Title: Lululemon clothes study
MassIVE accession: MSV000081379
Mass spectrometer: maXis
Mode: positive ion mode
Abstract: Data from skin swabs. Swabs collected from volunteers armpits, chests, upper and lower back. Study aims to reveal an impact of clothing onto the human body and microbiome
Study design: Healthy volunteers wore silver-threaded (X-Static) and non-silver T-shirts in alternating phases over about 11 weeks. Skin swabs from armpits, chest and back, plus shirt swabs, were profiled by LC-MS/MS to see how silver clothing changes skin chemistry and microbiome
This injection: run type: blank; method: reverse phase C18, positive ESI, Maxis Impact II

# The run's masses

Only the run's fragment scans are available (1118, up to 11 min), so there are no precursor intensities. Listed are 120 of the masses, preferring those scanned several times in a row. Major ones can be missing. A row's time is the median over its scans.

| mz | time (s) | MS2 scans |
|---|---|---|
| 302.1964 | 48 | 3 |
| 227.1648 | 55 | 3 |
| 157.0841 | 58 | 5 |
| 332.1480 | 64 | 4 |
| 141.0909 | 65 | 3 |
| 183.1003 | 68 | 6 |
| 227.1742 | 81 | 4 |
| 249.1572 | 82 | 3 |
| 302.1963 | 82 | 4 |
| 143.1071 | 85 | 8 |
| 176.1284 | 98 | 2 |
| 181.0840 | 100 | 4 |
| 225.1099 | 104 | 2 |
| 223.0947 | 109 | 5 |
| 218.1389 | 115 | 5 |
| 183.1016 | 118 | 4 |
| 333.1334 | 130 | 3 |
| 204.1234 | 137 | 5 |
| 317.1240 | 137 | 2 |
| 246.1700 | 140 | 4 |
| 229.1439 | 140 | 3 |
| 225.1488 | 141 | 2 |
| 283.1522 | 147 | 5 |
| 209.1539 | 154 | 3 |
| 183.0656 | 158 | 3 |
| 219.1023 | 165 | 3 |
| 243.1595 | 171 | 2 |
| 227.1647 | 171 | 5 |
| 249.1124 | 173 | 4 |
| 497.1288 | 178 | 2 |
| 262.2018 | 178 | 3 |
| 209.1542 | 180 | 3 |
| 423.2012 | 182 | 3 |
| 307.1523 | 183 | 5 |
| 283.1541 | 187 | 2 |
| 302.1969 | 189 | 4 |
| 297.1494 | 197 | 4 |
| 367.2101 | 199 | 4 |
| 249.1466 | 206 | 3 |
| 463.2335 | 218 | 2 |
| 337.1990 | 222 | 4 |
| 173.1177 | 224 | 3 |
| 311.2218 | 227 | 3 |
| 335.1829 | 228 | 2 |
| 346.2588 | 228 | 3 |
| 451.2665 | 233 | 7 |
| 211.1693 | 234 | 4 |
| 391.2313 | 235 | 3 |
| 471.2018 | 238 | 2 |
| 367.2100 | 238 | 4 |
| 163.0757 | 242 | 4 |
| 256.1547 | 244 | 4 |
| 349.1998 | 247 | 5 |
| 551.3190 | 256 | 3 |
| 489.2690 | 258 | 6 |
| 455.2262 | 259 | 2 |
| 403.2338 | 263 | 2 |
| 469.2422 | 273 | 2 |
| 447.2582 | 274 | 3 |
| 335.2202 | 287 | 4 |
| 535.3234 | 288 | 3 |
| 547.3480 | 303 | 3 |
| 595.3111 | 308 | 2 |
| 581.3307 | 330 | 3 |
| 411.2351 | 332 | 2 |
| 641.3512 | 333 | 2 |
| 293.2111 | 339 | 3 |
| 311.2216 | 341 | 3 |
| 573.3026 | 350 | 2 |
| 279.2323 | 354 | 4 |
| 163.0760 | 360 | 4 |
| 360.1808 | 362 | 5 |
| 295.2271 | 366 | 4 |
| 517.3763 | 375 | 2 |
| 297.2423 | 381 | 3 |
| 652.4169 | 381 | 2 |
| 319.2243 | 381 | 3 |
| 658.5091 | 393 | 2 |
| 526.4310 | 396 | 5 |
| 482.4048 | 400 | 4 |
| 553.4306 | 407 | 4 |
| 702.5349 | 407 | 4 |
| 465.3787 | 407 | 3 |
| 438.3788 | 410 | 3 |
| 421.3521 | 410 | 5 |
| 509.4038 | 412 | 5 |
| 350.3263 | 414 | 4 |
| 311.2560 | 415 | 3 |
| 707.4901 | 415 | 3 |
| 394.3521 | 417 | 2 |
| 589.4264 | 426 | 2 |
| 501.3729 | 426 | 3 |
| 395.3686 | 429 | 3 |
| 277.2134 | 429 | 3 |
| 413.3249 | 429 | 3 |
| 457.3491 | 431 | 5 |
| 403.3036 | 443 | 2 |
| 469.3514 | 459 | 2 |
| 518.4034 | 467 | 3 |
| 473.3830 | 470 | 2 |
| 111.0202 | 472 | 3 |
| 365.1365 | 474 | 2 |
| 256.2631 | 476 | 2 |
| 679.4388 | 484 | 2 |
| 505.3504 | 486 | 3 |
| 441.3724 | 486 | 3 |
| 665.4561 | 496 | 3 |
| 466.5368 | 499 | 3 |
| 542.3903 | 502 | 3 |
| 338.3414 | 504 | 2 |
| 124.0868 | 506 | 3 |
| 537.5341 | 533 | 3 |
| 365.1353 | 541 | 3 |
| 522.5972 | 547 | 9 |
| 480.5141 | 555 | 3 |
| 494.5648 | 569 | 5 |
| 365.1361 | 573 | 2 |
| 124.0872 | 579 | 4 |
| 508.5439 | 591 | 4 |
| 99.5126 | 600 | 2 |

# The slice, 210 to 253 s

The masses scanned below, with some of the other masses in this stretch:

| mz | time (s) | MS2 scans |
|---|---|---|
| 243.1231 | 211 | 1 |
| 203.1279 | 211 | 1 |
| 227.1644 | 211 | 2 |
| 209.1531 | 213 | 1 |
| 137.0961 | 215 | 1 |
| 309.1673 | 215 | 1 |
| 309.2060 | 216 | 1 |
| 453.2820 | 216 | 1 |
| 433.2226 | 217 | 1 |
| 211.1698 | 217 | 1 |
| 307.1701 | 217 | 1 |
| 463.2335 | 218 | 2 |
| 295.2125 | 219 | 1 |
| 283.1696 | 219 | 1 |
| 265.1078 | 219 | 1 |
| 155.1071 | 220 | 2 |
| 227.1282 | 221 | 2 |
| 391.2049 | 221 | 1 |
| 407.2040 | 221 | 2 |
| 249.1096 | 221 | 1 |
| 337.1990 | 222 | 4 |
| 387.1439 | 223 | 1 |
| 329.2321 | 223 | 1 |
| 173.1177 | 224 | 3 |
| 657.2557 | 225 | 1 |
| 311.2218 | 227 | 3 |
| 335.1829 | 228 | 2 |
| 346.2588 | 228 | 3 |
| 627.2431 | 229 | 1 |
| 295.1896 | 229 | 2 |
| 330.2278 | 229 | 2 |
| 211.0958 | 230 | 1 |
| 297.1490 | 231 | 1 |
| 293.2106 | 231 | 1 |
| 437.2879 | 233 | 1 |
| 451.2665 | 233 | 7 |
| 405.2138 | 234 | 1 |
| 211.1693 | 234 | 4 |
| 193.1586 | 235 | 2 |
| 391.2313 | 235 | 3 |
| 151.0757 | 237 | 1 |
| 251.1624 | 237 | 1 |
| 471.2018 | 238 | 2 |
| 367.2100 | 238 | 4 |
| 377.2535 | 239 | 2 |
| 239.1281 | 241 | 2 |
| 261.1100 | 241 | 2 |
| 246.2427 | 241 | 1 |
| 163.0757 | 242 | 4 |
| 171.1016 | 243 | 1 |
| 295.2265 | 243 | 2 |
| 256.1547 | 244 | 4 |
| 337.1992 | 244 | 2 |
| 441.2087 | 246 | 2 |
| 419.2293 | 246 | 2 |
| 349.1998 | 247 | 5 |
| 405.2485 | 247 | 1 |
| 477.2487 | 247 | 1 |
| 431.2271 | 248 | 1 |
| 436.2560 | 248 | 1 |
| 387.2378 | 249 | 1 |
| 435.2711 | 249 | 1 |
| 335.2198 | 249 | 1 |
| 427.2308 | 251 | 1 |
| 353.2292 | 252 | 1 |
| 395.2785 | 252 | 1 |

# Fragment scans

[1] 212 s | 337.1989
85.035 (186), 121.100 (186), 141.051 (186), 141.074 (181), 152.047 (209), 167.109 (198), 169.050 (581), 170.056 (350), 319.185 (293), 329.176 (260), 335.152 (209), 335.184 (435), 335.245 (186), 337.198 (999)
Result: Ion formula probably C17H30NaO5+. The call may need more than this one scan.

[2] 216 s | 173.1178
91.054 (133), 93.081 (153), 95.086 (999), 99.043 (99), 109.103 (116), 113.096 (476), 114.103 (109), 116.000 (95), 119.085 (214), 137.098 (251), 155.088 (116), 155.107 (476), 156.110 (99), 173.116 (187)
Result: Ion C9H17O3+, likely [M+H]+ of C9H16O3; structure open. Estimated probability 0.88.
Fragment ions: m/z 91.054 C7H7+ | m/z 95.086 C7H11+ loss of C2H6O3 | m/z 99.043 C5H7O2+ loss of C4H10O | m/z 109.103 C8H13+ loss of CH2O2 + H2O | m/z 113.096 C7H13O+ loss of C2H4O2 | m/z 119.085 C9H11+ loss of 3 H2O | m/z 137.098 C9H13O+ loss of 2 H2O | m/z 155.107 C9H15O2+ loss of H2O | m/z 173.116 C9H17O3+ (precursor)

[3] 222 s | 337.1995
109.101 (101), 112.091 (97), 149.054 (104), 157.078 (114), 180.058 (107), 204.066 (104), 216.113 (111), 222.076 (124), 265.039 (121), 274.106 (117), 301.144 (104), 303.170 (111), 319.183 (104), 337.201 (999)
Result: Ion formula probably C17H30NaO5+. This ion alone may not settle the call.

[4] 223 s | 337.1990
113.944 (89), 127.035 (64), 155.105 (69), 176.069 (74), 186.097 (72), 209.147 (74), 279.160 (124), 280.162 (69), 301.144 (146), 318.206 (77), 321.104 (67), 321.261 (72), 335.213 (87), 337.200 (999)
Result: Ion formula probably C17H30NaO5+. This ion alone may not settle the call.

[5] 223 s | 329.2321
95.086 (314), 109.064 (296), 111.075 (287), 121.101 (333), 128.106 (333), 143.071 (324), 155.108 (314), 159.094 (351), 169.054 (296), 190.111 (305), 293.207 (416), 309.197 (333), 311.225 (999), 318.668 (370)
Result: Ion formula probably C18H33O5+. Some main peaks are unassigned, so the spectrum may be mixed.

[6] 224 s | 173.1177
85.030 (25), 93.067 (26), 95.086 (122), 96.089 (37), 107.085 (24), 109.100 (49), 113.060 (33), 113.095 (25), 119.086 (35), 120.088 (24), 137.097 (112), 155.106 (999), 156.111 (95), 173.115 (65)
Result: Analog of delta-Decalactone (CCCCCC1CCCC(=O)O1); mass difference +1.9793, +O -CH2. Formula C9H16O3, [M+H]+. The scaffold is a hypothesis.
Fragment ions: m/z 95.086 C7H11+ loss of C2H6O3 | m/z 107.085 C8H11+ | m/z 109.100 C8H13+ loss of CH2O2 + H2O | m/z 113.095 C7H13O+ loss of C2H4O2 | m/z 137.097 C9H13O+ loss of 2 H2O | m/z 155.106 C9H15O2+ loss of H2O

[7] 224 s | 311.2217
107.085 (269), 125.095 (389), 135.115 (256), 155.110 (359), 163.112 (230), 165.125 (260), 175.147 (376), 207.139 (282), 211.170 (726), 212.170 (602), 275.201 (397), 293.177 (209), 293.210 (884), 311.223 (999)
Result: Ion formula probably C18H31O4+. Estimated probability 0.81.
Fragment ions: m/z 107.085 C8H11+ | m/z 125.095 C8H13O+ | m/z 135.115 C10H15+ | m/z 163.112 C11H15O+ | m/z 175.147 C13H19+ | m/z 207.139 C13H19O2+ | m/z 211.170 C13H23O2+ | m/z 275.201 C18H27O2+ loss of 2 H2O | m/z 293.210 C18H29O3+ loss of H2O | m/z 311.223 C18H31O4+ (precursor)

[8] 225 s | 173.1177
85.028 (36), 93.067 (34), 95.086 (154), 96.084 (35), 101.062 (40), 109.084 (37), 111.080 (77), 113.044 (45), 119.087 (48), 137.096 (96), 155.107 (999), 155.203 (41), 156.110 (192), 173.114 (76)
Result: Ion C9H17O3+, likely [M+H]+ of C9H16O3; structure open. A better scan would help confirm this. Estimated probability 0.92.
Fragment ions: m/z 95.086 C7H11+ loss of C2H6O3 | m/z 111.080 C7H11O+ loss of C2H6O2 | m/z 119.087 C9H11+ loss of 3 H2O | m/z 137.096 C9H13O+ loss of 2 H2O | m/z 155.107 C9H15O2+ loss of H2O
Candidates for C9H16O3 [M+H]+, with the chance of each: Hexacyclonate, O=C(O)CC1(CO)CCCCC1, p=0.22 | 6-(2-hydroxybutyl)oxan-2-one, CCC(O)CC1CCCC(=O)O1, p=0.08 | FA 9:1+1O, O=CCCCCCCCC(=O)O, p=0.07 | 8-oxo-nonanoic acid, CC(=O)CCCCCCC(=O)O, p=0.06 | something else, p=0.57

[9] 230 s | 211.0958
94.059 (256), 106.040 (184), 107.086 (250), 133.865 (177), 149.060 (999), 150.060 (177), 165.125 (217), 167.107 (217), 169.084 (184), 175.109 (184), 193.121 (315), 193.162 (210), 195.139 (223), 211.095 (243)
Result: Ion C11H15O4+, likely [M+H]+ of C11H14O4; structure open.

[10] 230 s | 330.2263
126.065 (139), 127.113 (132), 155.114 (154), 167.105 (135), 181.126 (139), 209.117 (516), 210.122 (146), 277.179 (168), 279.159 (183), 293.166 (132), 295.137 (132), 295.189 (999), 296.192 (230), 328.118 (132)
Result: Ion formula probably C17H32NO5+. A better scan would help confirm this. Some main peaks are unassigned, so the spectrum may be mixed.

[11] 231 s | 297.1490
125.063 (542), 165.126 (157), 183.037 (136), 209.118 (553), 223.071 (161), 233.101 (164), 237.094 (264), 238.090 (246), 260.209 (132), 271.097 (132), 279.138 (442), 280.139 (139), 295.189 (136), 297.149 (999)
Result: Ion formula probably C19H21O3+.

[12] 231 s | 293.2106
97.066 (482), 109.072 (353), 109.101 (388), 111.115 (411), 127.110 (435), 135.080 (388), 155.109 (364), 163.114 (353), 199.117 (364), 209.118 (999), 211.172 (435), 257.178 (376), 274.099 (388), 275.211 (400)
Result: Ion formula probably C18H29O3+.

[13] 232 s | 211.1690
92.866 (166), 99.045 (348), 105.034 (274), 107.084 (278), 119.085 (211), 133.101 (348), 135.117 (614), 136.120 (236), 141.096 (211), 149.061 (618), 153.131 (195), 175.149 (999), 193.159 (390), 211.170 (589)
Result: The ion is C13H23O2+.

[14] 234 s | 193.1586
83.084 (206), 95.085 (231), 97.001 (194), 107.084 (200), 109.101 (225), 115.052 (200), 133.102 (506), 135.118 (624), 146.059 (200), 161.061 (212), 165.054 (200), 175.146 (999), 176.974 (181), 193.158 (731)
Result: Ion C13H21O+, likely [M+H]+ of C13H20O; structure open. Estimated probability 0.78.
Fragment ions: m/z 83.084 C6H11+ | m/z 95.085 C7H11+ loss of C6H10O | m/z 107.084 C8H11+ loss of C5H10O | m/z 109.101 C8H13+ loss of C5H8O | m/z 133.102 C10H13+ loss of C3H8O | m/z 135.118 C10H15+ loss of C3H6O | m/z 175.146 C13H19+ loss of H2O | m/z 193.158 C13H21O+ (precursor)
Candidates for C13H20O [M+H]+, with the chance of each: beta-ionone, CC(=O)C=CC1=C(C)CCCC1(C)C, p=0.29 | Ionone, CC(=O)C=CC1C(C)=CCCC1(C)C, p=0.12 | CC1(C)CCCC2=C1CC(C=O)CC2, p=0.07 | Cycloionone, CC1=CC=C2C(C)(C)CCCC2(C)O1, p=0.07 | Edulan II, CC1CC=C2C(C)(C)CC=CC2(C)O1, p=0.04 | something else, p=0.41

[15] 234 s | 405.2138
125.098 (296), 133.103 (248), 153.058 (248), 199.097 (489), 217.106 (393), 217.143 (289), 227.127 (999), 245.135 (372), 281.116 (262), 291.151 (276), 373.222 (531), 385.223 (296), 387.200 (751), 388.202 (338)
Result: Fragments with one fitting formula: 125.098 C8H13O+. Ranked ion formulas (unconfirmed): C20H29N4O5+ 0.49. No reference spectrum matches.

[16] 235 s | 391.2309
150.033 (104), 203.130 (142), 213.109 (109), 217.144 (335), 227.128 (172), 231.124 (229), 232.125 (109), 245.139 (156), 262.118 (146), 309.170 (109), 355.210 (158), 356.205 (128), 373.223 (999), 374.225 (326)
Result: Ion formula probably C19H35O8+.
Fragment ions: m/z 203.130 C10H19O4+ | m/z 217.144 C11H21O4+ | m/z 227.128 C12H19O4+ | m/z 231.124 C11H19O5+ | m/z 245.139 C12H21O5+ | m/z 309.170 C17H25O5+ | m/z 355.210 C19H31O6+ loss of 2 H2O | m/z 373.223 C19H33O7+ loss of H2O

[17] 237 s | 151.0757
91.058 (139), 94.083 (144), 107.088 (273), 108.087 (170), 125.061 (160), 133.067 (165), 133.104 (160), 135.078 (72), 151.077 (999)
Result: Ion C9H11O2+, likely [M+H]+ of C9H10O2; structure open.

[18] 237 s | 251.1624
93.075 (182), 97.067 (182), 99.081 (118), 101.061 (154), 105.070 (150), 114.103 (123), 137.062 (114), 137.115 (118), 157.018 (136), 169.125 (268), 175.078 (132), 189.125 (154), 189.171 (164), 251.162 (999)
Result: Ion formula probably C15H23O3+. A better scan would help confirm this.

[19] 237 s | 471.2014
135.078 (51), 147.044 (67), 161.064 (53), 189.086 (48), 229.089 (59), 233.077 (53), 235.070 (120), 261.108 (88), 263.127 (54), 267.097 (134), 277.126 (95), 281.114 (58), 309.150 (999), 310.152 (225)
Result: Ion formula probably C26H31O8+. A better scan would help confirm this. Estimated probability 0.76.
Fragment ions: m/z 147.044 C9H7O2+ | m/z 229.089 C14H13O3+ | m/z 263.127 C15H19O4+ | m/z 277.126 C12H21O7+ | m/z 281.114 C18H17O3+ | m/z 309.150 C20H21O3+

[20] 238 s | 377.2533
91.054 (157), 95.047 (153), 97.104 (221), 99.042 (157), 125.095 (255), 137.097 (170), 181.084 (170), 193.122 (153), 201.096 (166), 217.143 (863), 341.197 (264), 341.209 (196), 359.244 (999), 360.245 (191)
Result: The ion is C19H37O7+. A better scan would help confirm this. Some main peaks are unassigned, so the spectrum may be mixed.

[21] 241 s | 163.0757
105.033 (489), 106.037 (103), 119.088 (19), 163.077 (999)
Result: Ion formula probably C10H11O2+. May be an in-source fragment. Estimated probability 0.89.
Fragment ions: m/z 105.033 C7H5O+ loss of C3H6O | m/z 163.077 C10H11O2+ (precursor)

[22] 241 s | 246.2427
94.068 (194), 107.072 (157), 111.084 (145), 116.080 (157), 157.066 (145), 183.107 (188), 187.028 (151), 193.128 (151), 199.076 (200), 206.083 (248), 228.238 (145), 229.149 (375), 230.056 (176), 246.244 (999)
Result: Ion formula probably C14H32NO2+. A better scan would help confirm this. Some main peaks are unassigned, so the spectrum may be mixed.

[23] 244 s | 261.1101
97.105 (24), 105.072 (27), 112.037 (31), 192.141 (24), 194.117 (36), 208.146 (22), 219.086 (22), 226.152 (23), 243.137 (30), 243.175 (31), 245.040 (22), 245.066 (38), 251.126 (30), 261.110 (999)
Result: Ion formula probably C13H18NaO4+. This ion alone may not settle the call.

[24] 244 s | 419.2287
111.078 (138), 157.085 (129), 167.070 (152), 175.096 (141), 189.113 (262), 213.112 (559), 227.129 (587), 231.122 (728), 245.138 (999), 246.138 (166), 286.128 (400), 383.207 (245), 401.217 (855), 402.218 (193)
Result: Ion formula probably C20H35O9+.
Fragment ions: m/z 157.085 C8H13O3+ | m/z 167.070 C9H11O3+ | m/z 175.096 C8H15O4+ | m/z 189.113 C9H17O4+ | m/z 213.112 C11H17O4+ | m/z 227.129 C12H19O4+ | m/z 231.122 C11H19O5+ | m/z 245.138 C12H21O5+ | m/z 383.207 C20H31O7+ loss of 2 H2O | m/z 401.217 C20H33O8+ loss of H2O

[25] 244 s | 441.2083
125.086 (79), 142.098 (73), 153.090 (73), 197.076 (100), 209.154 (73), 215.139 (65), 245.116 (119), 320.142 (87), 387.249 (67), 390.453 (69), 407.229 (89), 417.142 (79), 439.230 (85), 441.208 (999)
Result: Ion formula probably C20H34NaO9+. This ion alone may not settle the call.

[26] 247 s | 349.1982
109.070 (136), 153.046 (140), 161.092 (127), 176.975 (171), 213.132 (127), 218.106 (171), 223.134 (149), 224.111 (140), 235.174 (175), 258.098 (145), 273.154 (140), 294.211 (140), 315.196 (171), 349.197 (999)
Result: Ion formula probably C20H29O5+. A better scan would help confirm this. Some main peaks are unassigned, so the spectrum may be mixed.

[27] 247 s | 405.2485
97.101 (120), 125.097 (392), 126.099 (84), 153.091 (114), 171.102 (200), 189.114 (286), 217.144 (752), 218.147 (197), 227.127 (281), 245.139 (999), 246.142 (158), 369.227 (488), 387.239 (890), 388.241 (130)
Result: Ion formula probably C20H37O8+.
Fragment ions: m/z 97.101 C7H13+ | m/z 125.097 C8H13O+ | m/z 153.091 C9H13O2+ | m/z 171.102 C9H15O3+ | m/z 189.114 C9H17O4+ | m/z 217.144 C11H21O4+ | m/z 227.127 C12H19O4+ | m/z 245.139 C12H21O5+ | m/z 369.227 C20H33O6+ loss of 2 H2O | m/z 387.239 C20H35O7+ loss of H2O

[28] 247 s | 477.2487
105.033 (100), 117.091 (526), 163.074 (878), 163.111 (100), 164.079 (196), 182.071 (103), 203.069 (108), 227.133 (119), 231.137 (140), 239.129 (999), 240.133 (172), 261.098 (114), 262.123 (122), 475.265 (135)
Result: Ion C26H37O8+, likely [2M+H]+ of C13H18O4; structure open. Estimated probability 0.89. Likely class: Benzene and substituted derivatives. This ion alone may not settle the call.
Fragment ions: m/z 105.033 C7H5O+ | m/z 117.091 C6H13O2+ | m/z 163.074 C10H11O2+ | m/z 163.111 C11H15O+ | m/z 203.069 C12H11O3+ | m/z 231.137 C15H19O2+ | m/z 239.129 C13H19O4+ | m/z 261.098 C11H17O7+

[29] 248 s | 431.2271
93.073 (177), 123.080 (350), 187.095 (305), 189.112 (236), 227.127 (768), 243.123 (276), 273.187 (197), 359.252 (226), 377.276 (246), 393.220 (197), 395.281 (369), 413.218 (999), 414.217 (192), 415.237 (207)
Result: Ion formula probably C21H35O9+. A better scan would help confirm this.

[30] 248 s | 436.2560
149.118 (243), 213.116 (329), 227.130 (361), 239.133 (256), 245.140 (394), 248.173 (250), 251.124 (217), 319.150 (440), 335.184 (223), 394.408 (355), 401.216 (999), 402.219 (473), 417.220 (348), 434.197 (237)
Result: Ion formula probably C20H38NO9+. A better scan would help confirm this. Estimated probability 0.85.
Fragment ions: m/z 149.118 C7H17O3+ | m/z 245.140 C12H21O5+ | m/z 335.184 C19H27O5+ | m/z 401.216 C20H33O8+ loss of H2O + NH3

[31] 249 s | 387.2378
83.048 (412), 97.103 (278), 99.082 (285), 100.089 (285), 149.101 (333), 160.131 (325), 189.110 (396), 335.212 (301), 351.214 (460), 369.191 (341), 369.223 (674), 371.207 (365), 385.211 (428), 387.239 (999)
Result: The ion is C20H35O7+. This ion alone may not settle the call. Some main peaks are unassigned, so the spectrum may be mixed.

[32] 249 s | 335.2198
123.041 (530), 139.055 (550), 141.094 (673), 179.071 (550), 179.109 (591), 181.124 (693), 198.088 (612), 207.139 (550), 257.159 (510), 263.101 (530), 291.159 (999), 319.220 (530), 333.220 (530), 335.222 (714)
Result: Ion formula probably C18H32NaO4+. This ion alone may not settle the call.

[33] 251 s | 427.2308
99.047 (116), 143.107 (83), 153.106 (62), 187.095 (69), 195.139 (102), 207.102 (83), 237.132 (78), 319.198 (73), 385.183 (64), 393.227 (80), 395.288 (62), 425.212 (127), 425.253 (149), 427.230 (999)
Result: Ion formula probably C21H34F2NaO5+. This ion alone may not settle the call.

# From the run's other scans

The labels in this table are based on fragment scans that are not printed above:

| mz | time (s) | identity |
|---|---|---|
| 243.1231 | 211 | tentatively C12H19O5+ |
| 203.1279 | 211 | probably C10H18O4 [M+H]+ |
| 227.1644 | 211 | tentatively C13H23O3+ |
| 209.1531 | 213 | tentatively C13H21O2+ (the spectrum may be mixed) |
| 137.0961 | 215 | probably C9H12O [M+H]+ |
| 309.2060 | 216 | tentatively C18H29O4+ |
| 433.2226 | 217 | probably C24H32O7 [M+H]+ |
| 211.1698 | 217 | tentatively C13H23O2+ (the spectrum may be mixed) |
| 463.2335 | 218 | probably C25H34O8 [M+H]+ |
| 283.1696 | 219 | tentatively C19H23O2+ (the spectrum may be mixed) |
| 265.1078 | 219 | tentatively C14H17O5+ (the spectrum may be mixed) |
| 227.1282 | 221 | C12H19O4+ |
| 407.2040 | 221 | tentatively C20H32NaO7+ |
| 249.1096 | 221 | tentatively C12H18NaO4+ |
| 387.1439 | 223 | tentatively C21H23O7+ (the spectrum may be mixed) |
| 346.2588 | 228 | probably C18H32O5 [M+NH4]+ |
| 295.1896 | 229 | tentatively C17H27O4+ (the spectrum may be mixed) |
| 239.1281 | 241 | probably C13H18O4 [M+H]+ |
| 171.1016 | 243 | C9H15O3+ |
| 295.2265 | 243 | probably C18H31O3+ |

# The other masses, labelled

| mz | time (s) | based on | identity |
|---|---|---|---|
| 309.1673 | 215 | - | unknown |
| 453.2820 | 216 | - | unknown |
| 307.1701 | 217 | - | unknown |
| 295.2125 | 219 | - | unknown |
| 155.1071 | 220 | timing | probably [M+H-H2O]+ of the molecule that gives 173.1177 (C9H16O3) |
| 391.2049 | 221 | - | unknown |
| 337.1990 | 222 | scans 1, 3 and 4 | tentatively C17H30NaO5+ |
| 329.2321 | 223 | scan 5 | tentatively C18H33O5+ (the spectrum may be mixed) |
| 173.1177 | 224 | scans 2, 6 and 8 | probably C9H16O3 [M+H]+ |
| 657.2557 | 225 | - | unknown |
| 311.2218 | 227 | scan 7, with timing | probably [M+H-H2O]+ of the molecule that gives 346.2588 (C18H32O5) |
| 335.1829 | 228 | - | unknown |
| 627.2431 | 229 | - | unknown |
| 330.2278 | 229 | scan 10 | tentatively C17H32NO5+ (the spectrum may be mixed) |
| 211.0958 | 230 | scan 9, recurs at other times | probably C11H14O4 [M+H]+ (perhaps background, or a peak's tail) |
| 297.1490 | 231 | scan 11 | tentatively C19H21O3+ |
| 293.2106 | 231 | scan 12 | tentatively C18H29O3+ |
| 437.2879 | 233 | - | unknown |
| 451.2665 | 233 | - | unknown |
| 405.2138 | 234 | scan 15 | unknown |
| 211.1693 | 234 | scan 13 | probably C13H23O2+ |
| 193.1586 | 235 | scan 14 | probably C13H20O [M+H]+ |
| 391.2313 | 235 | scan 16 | tentatively C19H35O8+ |
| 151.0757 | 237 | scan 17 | probably C9H10O2 [M+H]+ |
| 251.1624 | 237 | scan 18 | tentatively C15H23O3+ |
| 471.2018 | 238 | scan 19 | tentatively C26H31O8+ |
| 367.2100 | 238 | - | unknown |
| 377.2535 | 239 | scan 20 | probably C19H37O7+ (the spectrum may be mixed) |
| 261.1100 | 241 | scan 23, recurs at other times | tentatively C13H18NaO4+ (perhaps background, or a peak's tail) |
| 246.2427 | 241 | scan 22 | tentatively C14H32NO2+ (the spectrum may be mixed) |
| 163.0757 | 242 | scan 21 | tentatively C10H11O2+ |
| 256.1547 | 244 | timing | probably [M+NH4]+ of the molecule that gives 239.1281 (C13H18O4) |
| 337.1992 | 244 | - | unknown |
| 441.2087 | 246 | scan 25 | tentatively C20H34NaO9+ |
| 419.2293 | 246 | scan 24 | tentatively C20H35O9+ |
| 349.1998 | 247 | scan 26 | tentatively C20H29O5+ (the spectrum may be mixed) |
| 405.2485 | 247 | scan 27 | tentatively C20H37O8+ |
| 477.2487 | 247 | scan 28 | probably C13H18O4 [2M+H]+ |
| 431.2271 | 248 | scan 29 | tentatively C21H35O9+ |
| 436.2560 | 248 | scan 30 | tentatively C20H38NO9+ |
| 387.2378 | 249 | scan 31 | probably C20H35O7+ (the spectrum may be mixed) |
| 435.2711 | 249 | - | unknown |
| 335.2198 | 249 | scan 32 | tentatively C18H32NaO4+ |
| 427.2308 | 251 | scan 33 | tentatively C21H34F2NaO5+ |
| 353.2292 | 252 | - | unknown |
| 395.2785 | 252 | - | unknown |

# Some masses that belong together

- At 224 s, 2 masses probably come from one molecule, C9H16O3: 173.1177 [M+H]+ and 155.1071 [M+H-H2O]+.
- At 228 s, 2 masses probably come from one molecule, C18H32O5: 346.2588 [M+NH4]+ and 311.2218 [M+H-H2O]+.
- At 241 s, 2 masses probably come from one molecule, C13H18O4: 239.1281 [M+H]+ and 256.1547 [M+NH4]+.